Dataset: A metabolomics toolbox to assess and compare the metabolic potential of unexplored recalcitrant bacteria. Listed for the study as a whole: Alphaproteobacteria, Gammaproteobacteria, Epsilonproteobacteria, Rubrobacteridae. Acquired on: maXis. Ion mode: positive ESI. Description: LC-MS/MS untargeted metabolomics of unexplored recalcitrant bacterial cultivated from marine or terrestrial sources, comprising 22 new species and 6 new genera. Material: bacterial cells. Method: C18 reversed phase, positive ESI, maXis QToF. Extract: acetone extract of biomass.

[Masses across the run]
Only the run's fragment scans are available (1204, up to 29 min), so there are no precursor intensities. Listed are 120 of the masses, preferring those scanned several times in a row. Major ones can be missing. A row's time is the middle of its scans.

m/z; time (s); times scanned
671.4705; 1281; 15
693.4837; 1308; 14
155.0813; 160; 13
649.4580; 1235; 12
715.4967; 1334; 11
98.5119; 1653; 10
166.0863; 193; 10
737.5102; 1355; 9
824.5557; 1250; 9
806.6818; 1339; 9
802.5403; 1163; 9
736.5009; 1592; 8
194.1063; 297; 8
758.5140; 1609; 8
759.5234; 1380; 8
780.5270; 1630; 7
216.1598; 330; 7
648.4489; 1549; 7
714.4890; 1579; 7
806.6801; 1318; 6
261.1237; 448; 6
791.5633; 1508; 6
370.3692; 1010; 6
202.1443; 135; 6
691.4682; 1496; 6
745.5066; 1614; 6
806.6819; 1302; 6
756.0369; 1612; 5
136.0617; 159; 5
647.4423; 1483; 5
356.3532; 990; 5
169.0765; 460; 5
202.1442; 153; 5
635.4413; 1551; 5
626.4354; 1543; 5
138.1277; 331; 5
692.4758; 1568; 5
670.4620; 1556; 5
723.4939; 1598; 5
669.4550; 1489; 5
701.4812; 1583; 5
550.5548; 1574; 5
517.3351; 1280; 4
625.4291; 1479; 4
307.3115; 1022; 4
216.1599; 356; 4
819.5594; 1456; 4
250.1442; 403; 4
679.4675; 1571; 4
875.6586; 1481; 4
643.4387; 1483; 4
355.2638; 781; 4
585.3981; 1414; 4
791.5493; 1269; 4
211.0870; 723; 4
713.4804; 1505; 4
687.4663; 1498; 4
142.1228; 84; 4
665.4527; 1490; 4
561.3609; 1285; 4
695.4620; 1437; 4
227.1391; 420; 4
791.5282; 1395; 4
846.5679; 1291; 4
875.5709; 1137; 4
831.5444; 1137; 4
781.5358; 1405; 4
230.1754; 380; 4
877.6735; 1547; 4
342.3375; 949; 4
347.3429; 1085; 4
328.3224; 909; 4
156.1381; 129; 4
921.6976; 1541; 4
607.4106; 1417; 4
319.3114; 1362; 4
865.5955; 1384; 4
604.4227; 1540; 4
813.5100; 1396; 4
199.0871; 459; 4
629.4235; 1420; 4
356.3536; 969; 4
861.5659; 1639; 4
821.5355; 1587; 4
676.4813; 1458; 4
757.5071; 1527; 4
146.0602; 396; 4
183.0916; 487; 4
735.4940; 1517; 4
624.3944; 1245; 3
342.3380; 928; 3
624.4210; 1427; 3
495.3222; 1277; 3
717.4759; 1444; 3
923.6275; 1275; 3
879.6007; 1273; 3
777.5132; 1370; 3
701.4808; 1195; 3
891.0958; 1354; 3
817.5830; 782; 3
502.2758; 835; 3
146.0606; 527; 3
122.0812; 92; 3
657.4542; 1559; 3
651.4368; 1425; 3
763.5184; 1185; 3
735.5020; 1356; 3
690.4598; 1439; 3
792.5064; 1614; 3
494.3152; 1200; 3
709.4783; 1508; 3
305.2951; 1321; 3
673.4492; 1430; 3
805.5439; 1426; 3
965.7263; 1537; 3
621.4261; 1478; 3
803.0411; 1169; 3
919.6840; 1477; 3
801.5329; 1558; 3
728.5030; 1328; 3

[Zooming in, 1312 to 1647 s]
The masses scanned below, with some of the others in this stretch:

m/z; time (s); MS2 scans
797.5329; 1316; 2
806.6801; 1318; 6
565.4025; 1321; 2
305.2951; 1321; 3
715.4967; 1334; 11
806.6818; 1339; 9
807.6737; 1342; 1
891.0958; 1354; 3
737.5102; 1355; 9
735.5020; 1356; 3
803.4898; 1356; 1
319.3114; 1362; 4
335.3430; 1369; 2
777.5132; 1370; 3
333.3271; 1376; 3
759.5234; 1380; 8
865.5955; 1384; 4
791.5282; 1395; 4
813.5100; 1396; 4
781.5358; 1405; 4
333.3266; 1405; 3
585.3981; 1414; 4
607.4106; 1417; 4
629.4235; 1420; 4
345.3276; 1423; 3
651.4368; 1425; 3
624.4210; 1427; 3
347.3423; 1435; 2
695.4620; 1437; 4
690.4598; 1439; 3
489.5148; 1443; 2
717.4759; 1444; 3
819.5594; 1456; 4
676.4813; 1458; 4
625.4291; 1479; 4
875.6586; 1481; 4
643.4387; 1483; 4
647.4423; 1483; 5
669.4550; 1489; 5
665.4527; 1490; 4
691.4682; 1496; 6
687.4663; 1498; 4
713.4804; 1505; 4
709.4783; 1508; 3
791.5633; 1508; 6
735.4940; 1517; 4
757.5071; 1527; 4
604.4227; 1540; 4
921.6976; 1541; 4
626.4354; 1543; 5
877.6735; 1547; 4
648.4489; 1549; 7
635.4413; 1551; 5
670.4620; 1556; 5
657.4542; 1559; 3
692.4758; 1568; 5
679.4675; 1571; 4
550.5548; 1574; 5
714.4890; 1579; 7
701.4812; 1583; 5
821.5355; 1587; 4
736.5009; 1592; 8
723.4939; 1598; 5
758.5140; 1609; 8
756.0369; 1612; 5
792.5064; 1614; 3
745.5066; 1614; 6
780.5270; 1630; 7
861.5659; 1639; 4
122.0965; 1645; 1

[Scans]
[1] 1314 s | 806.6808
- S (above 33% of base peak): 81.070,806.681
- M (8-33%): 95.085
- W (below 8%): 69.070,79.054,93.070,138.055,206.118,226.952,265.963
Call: By mass alone: 138.055 C7H8NO2+, 95.085 C7H11+, 93.070 C7H9+, 81.070 C6H9+, 79.054 C6H7+, 69.070 C5H9+. No formula scored well. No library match.

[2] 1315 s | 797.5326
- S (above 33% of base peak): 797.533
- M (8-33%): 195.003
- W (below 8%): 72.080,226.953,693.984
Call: Likely formula C42H79O10P ([M+Na]+, ion C42H79NaO10P+).
Peak formulas, by exact mass:
195.003 = C3H9NaO6P+
797.533 = precursor

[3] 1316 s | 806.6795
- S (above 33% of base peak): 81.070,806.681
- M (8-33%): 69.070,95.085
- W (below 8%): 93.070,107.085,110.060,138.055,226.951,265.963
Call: By mass alone: 107.085 C8H11+, 95.085 C7H11+, 93.070 C7H9+, 81.070 C6H9+, 69.070 C5H9+. No formula scored well. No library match.

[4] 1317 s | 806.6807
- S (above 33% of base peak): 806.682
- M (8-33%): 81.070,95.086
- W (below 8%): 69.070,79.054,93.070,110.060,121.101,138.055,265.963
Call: By mass alone: 138.055 C7H8NO2+, 121.101 C9H13+, 110.060 C6H8NO+, 95.086 C7H11+, 93.070 C7H9+, 81.070 C6H9+, 79.054 C6H7+, 69.070 C5H9+. No formula scored well. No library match.

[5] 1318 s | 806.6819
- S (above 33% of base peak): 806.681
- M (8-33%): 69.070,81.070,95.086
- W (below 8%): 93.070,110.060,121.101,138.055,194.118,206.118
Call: By mass alone: 138.055 C7H8NO2+, 121.101 C9H13+, 110.060 C6H8NO+, 95.086 C7H11+, 93.070 C7H9+, 81.070 C6H9+, 69.070 C5H9+. No formula scored well. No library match.

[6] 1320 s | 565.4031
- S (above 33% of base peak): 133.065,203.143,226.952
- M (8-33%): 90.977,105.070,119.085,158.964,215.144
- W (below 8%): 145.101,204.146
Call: Tentative composition C40H53O2+. Much of the strong signal is not assigned to this ion.

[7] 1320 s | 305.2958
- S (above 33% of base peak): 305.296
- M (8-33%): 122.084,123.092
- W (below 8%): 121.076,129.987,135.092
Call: Likely formula C20H36N2 ([M+H]+, ion C20H37N2+).
Peak formulas, by exact mass:
121.076 = C7H9N2+
122.084 = C7H10N2+•
123.092 = C7H11N2+
135.092 = C8H11N2+
305.296 = precursor

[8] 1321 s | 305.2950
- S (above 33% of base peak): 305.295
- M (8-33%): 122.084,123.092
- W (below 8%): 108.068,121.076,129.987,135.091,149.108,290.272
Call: Tentative composition C20H37N2+.
Peak formulas, by exact mass:
108.068 = C6H8N2+•
121.076 = C7H9N2+
122.084 = C7H10N2+•
123.092 = C7H11N2+
135.091 = C8H11N2+
149.108 = C9H13N2+
290.272 = C19H34N2+•
305.295 = precursor

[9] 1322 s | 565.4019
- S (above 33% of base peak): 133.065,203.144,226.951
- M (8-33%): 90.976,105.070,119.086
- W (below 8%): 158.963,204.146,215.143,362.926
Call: Tentative composition C40H53O2+. Much of the strong signal is not assigned to this ion.

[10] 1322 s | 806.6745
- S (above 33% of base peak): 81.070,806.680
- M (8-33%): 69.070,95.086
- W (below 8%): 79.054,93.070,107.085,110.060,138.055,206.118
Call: By mass alone: 107.085 C8H11+, 95.086 C7H11+, 93.070 C7H9+, 81.070 C6H9+, 79.054 C6H7+, 69.070 C5H9+. No formula scored well. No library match.

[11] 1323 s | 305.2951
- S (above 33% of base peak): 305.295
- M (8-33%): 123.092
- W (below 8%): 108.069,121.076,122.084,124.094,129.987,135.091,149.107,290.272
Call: Tentative composition C20H37N2+.
Peak formulas, by exact mass:
108.069 = C6H8N2+•
121.076 = C7H9N2+
122.084 = C7H10N2+•
123.092 = C7H11N2+
135.091 = C8H11N2+
149.107 = C9H13N2+
290.272 = C19H34N2+•
305.295 = precursor

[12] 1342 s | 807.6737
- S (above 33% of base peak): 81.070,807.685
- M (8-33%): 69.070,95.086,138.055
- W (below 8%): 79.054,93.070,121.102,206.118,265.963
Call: By mass alone: 138.055 C7H8NO2+, 121.102 C9H13+, 95.086 C7H11+, 93.070 C7H9+, 81.070 C6H9+, 79.054 C6H7+, 69.070 C5H9+. No formula scored well. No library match.

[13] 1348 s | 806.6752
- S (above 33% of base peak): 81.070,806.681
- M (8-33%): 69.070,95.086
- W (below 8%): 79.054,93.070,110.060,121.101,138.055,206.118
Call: By mass alone: 138.055 C7H8NO2+, 121.101 C9H13+, 95.086 C7H11+, 93.070 C7H9+, 81.070 C6H9+, 79.054 C6H7+, 69.070 C5H9+. No formula scored well. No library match.

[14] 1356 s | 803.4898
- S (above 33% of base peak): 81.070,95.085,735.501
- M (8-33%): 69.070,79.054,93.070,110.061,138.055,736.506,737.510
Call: By mass alone: 110.061 C6H8NO+, 95.085 C7H11+, 93.070 C7H9+, 81.070 C6H9+, 79.054 C6H7+, 69.070 C5H9+. No formula scored well. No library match.

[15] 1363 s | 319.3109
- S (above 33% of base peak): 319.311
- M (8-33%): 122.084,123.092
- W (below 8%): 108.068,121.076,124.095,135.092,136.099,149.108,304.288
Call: [M]+ of C21H39N2; probably N,N-dimethyl-1-tetradecylpyridin-1-ium-4-amine, CCCCCCCCCCCCCC[n+]1ccc(N(C)C)cc1 or a near isomer.
Peak formulas, by exact mass:
121.076 = C7H9N2+
122.084 = C7H10N2+•
123.092 = C7H11N2+
135.092 = C8H11N2+
149.108 = C9H13N2+
319.311 = precursor

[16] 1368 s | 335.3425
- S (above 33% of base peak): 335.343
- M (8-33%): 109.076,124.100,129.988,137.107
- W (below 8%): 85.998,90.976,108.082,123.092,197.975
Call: By mass alone: 137.107 C8H13N2+, 123.092 C7H11N2+, 109.076 C6H9N2+, 108.082 C7H10N+. No formula scored well. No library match.

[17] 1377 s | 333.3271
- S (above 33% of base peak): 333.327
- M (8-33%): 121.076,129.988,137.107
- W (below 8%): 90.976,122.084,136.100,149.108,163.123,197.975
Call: By mass alone: 163.123 C10H15N2+, 149.108 C9H13N2+, 137.107 C8H13N2+, 121.076 C7H9N2+. No formula scored well. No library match.

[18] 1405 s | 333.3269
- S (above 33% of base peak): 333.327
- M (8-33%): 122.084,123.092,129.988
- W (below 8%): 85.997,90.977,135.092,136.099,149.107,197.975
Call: The ion is C22H41N2+.
Peak formulas, by exact mass:
122.084 = C7H10N2+•
123.092 = C7H11N2+
135.092 = C8H11N2+
136.099 = C8H12N2+•
149.107 = C9H13N2+
333.327 = precursor

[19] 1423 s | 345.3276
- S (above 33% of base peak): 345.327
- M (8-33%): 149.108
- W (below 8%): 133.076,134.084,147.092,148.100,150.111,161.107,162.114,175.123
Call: By mass alone: 161.107 C10H13N2+, 149.108 C9H13N2+, 147.092 C9H11N2+, 133.076 C8H9N2+. Candidate ion formulas, none certain: C23H41N2+, score 0.38. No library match.

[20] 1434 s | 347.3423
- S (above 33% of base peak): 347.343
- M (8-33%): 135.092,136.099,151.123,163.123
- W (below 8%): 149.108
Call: The ion is C23H43N2+.
Peak formulas, by exact mass:
135.092 = C8H11N2+
136.099 = C8H12N2+•
149.108 = C9H13N2+
151.123 = C9H15N2+
163.123 = C10H15N2+
347.343 = precursor

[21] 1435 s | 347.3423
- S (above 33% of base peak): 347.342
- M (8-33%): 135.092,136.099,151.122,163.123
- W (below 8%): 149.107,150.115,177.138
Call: The ion is C23H43N2+.
Peak formulas, by exact mass:
135.092 = C8H11N2+
136.099 = C8H12N2+•
149.107 = C9H13N2+
150.115 = C9H14N2+•
151.122 = C9H15N2+
163.123 = C10H15N2+
177.138 = C11H17N2+
347.342 = precursor

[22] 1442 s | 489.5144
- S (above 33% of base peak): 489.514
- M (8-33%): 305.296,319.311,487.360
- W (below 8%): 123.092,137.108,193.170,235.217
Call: By mass alone: 137.108 C8H13N2+, 123.092 C7H11N2+. No formula scored well. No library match.

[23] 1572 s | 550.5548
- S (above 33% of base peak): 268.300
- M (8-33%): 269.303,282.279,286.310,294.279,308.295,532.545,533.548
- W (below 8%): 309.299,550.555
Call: The ion is C36H72NO2+.
Peak formulas, by exact mass:
268.300 = C18H38N+
282.279 = C18H36NO+
286.310 = C18H40NO+
294.279 = C19H36NO+
308.295 = C20H38NO+
532.545 = C36H70NO+ (loss of H2O)
550.555 = precursor

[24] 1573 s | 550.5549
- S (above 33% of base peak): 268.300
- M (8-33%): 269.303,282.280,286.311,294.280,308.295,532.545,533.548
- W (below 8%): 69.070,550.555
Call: The ion is C36H72NO2+.
Peak formulas, by exact mass:
69.070 = C5H9+
268.300 = C18H38N+
282.280 = C18H36NO+
286.311 = C18H40NO+
294.280 = C19H36NO+
308.295 = C20H38NO+
532.545 = C36H70NO+ (loss of H2O)
550.555 = precursor

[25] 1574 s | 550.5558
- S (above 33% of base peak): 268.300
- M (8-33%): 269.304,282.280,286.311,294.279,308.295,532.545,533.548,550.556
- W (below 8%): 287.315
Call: The ion is C36H72NO2+.
Peak formulas, by exact mass:
268.300 = C18H38N+
282.280 = C18H36NO+
286.311 = C18H40NO+
294.279 = C19H36NO+
308.295 = C20H38NO+
532.545 = C36H70NO+ (loss of H2O)
550.556 = precursor

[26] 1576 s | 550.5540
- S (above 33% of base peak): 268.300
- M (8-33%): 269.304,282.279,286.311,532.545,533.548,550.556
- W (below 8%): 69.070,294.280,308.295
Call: Likely formula C36H71NO2 ([M+H]+, ion C36H72NO2+).
Structure candidates for C36H71NO2 [M+H]+, most likely first:
CCCCCCCCC=CCCCCCCCC(=O)NCCC(O)CCCCCCCCCCCCCCC (in silico), p=0.07
CCCCCCCCC=CCCCCCCCC(=O)NC(C)C(O)CCCCCCCCCCCCCCC (in silico), p=0.04
something else, p=0.89
Peak formulas, by exact mass:
69.070 = C5H9+
268.300 = C18H38N+
282.279 = C18H36NO+
286.311 = C18H40NO+
294.280 = C19H36NO+
308.295 = C20H38NO+
532.545 = C36H70NO+ (loss of H2O)
550.556 = precursor

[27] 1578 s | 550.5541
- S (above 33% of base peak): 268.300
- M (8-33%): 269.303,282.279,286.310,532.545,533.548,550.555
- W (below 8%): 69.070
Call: The ion is C36H72NO2+.
Peak formulas, by exact mass:
69.070 = C5H9+
268.300 = C18H38N+
282.279 = C18H36NO+
286.310 = C18H40NO+
532.545 = C36H70NO+ (loss of H2O)
550.555 = precursor

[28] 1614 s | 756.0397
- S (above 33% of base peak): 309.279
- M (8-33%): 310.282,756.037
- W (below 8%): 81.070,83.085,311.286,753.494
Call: By mass alone: 83.085 C6H11+, 81.070 C6H9+. No formula scored well. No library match.

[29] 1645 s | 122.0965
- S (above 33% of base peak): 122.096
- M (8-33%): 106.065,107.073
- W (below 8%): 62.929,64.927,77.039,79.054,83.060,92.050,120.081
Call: Likely formula C8H11N ([M+H]+, ion C8H12N+). Likely class: Pyridines and derivatives.
Structure candidates for C8H11N [M+H]+, most likely first:
2,4,6-Trimethylpyridine, Cc1cc(C)nc(C)c1, p=0.22
2,3,6-trimethylpyridine, Cc1ccc(C)c(C)n1, p=0.04
2,4,5-trimethylpyridine, Cc1cc(C)c(C)cn1, p=0.03
something else, p=0.71
Peak formulas, by exact mass:
77.039 = C6H5+ (loss of C2H7N)
79.054 = C6H7+ (loss of C2H5N)
92.050 = C6H6N+ (loss of C2H6)
106.065 = C7H8N+ (loss of CH4)
107.073 = C7H9N+•
122.096 = precursor

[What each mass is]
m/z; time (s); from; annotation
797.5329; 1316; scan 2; probably C42H79O10P [M+Na]+
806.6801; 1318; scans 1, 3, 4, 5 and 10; unknown
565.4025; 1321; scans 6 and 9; tentatively C40H53O2+ (the spectrum may be mixed)
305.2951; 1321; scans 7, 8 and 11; probably C20H36N2 [M+H]+
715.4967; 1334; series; likely a PEG-type polymer or detergent, one of a series 44.026 Da apart in neutral mass
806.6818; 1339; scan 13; unknown
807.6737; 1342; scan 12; unknown
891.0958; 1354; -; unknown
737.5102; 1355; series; likely a PEG-type polymer or detergent, one of a series 44.026 Da apart in neutral mass
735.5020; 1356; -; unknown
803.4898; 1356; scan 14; unknown
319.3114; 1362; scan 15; likely N,N-dimethyl-1-tetradecylpyridin-1-ium-4-amine or an isomer, C21H39N2 [M]+, usually a lab contaminant
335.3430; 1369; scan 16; unknown
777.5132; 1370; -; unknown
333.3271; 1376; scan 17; unknown
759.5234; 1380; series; likely a PEG-type polymer or detergent, one of a series 44.026 Da apart in neutral mass
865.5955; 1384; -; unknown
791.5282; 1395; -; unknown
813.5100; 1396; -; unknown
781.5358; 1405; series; likely a PEG-type polymer or detergent, one of a series 44.026 Da apart in neutral mass
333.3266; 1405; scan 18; C22H41N2+
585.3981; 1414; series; likely a PEG-type polymer or detergent, one of a series 44.026 Da apart in neutral mass
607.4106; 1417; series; likely a PEG-type polymer or detergent, one of a series 44.026 Da apart in neutral mass
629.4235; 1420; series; likely a PEG-type polymer or detergent, one of a series 44.026 Da apart in neutral mass
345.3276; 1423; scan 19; unknown
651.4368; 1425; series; likely a PEG-type polymer or detergent, one of a series 44.026 Da apart in neutral mass
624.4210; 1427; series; likely a PEG-type polymer or detergent, one of a series 44.026 Da apart in neutral mass
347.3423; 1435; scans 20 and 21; C23H43N2+
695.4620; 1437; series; likely a PEG-type polymer or detergent, one of a series 44.026 Da apart in neutral mass
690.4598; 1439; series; likely a PEG-type polymer or detergent, one of a series 44.026 Da apart in neutral mass
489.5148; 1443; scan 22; unknown
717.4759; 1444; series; likely a PEG-type polymer or detergent, one of a series 44.026 Da apart in neutral mass
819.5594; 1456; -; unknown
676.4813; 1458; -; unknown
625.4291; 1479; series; likely a PEG-type polymer or detergent, one of a series 44.026 Da apart in neutral mass
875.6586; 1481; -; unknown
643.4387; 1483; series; likely a PEG-type polymer or detergent, one of a series 44.026 Da apart in neutral mass
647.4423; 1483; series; likely a PEG-type polymer or detergent, one of a series 44.026 Da apart in neutral mass
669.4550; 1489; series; likely a PEG-type polymer or detergent, one of a series 44.026 Da apart in neutral mass
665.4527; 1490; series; likely a PEG-type polymer or detergent, one of a series 44.026 Da apart in neutral mass
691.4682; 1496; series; likely a PEG-type polymer or detergent, one of a series 44.026 Da apart in neutral mass
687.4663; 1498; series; likely a PEG-type polymer or detergent, one of a series 44.026 Da apart in neutral mass
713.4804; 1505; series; likely a PEG-type polymer or detergent, one of a series 44.026 Da apart in neutral mass
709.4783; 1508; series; likely a PEG-type polymer or detergent, one of a series 44.026 Da apart in neutral mass
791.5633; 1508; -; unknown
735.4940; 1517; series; likely a PEG-type polymer or detergent, one of a series 44.026 Da apart in neutral mass
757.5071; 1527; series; likely a PEG-type polymer or detergent, one of a series 44.026 Da apart in neutral mass
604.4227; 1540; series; likely a PEG-type polymer or detergent, one of a series 44.026 Da apart in neutral mass
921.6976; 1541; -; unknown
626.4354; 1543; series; likely a PEG-type polymer or detergent, one of a series 44.026 Da apart in neutral mass
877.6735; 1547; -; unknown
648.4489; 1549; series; likely a PEG-type polymer or detergent, one of a series 44.026 Da apart in neutral mass
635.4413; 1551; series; likely a PEG-type polymer or detergent, one of a series 44.026 Da apart in neutral mass
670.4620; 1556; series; likely a PEG-type polymer or detergent, one of a series 44.026 Da apart in neutral mass
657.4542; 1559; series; likely a PEG-type polymer or detergent, one of a series 44.026 Da apart in neutral mass
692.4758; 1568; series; likely a PEG-type polymer or detergent, one of a series 44.026 Da apart in neutral mass
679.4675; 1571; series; likely a PEG-type polymer or detergent, one of a series 44.026 Da apart in neutral mass
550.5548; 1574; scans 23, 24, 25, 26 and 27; probably C36H71NO2 [M+H]+
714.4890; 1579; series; likely a PEG-type polymer or detergent, one of a series 44.026 Da apart in neutral mass
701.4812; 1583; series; likely a PEG-type polymer or detergent, one of a series 44.026 Da apart in neutral mass
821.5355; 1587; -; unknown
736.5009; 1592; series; likely a PEG-type polymer or detergent, one of a series 44.026 Da apart in neutral mass
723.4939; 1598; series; likely a PEG-type polymer or detergent, one of a series 44.026 Da apart in neutral mass
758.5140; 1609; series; likely a PEG-type polymer or detergent, one of a series 44.026 Da apart in neutral mass
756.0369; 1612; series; likely a PEG-type polymer or detergent, one of a series 44.026 Da apart in neutral mass
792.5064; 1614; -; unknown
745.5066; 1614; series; likely a PEG-type polymer or detergent, one of a series 44.026 Da apart in neutral mass
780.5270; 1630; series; likely a PEG-type polymer or detergent, one of a series 44.026 Da apart in neutral mass
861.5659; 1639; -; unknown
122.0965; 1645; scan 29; probably C8H11N [M+H]+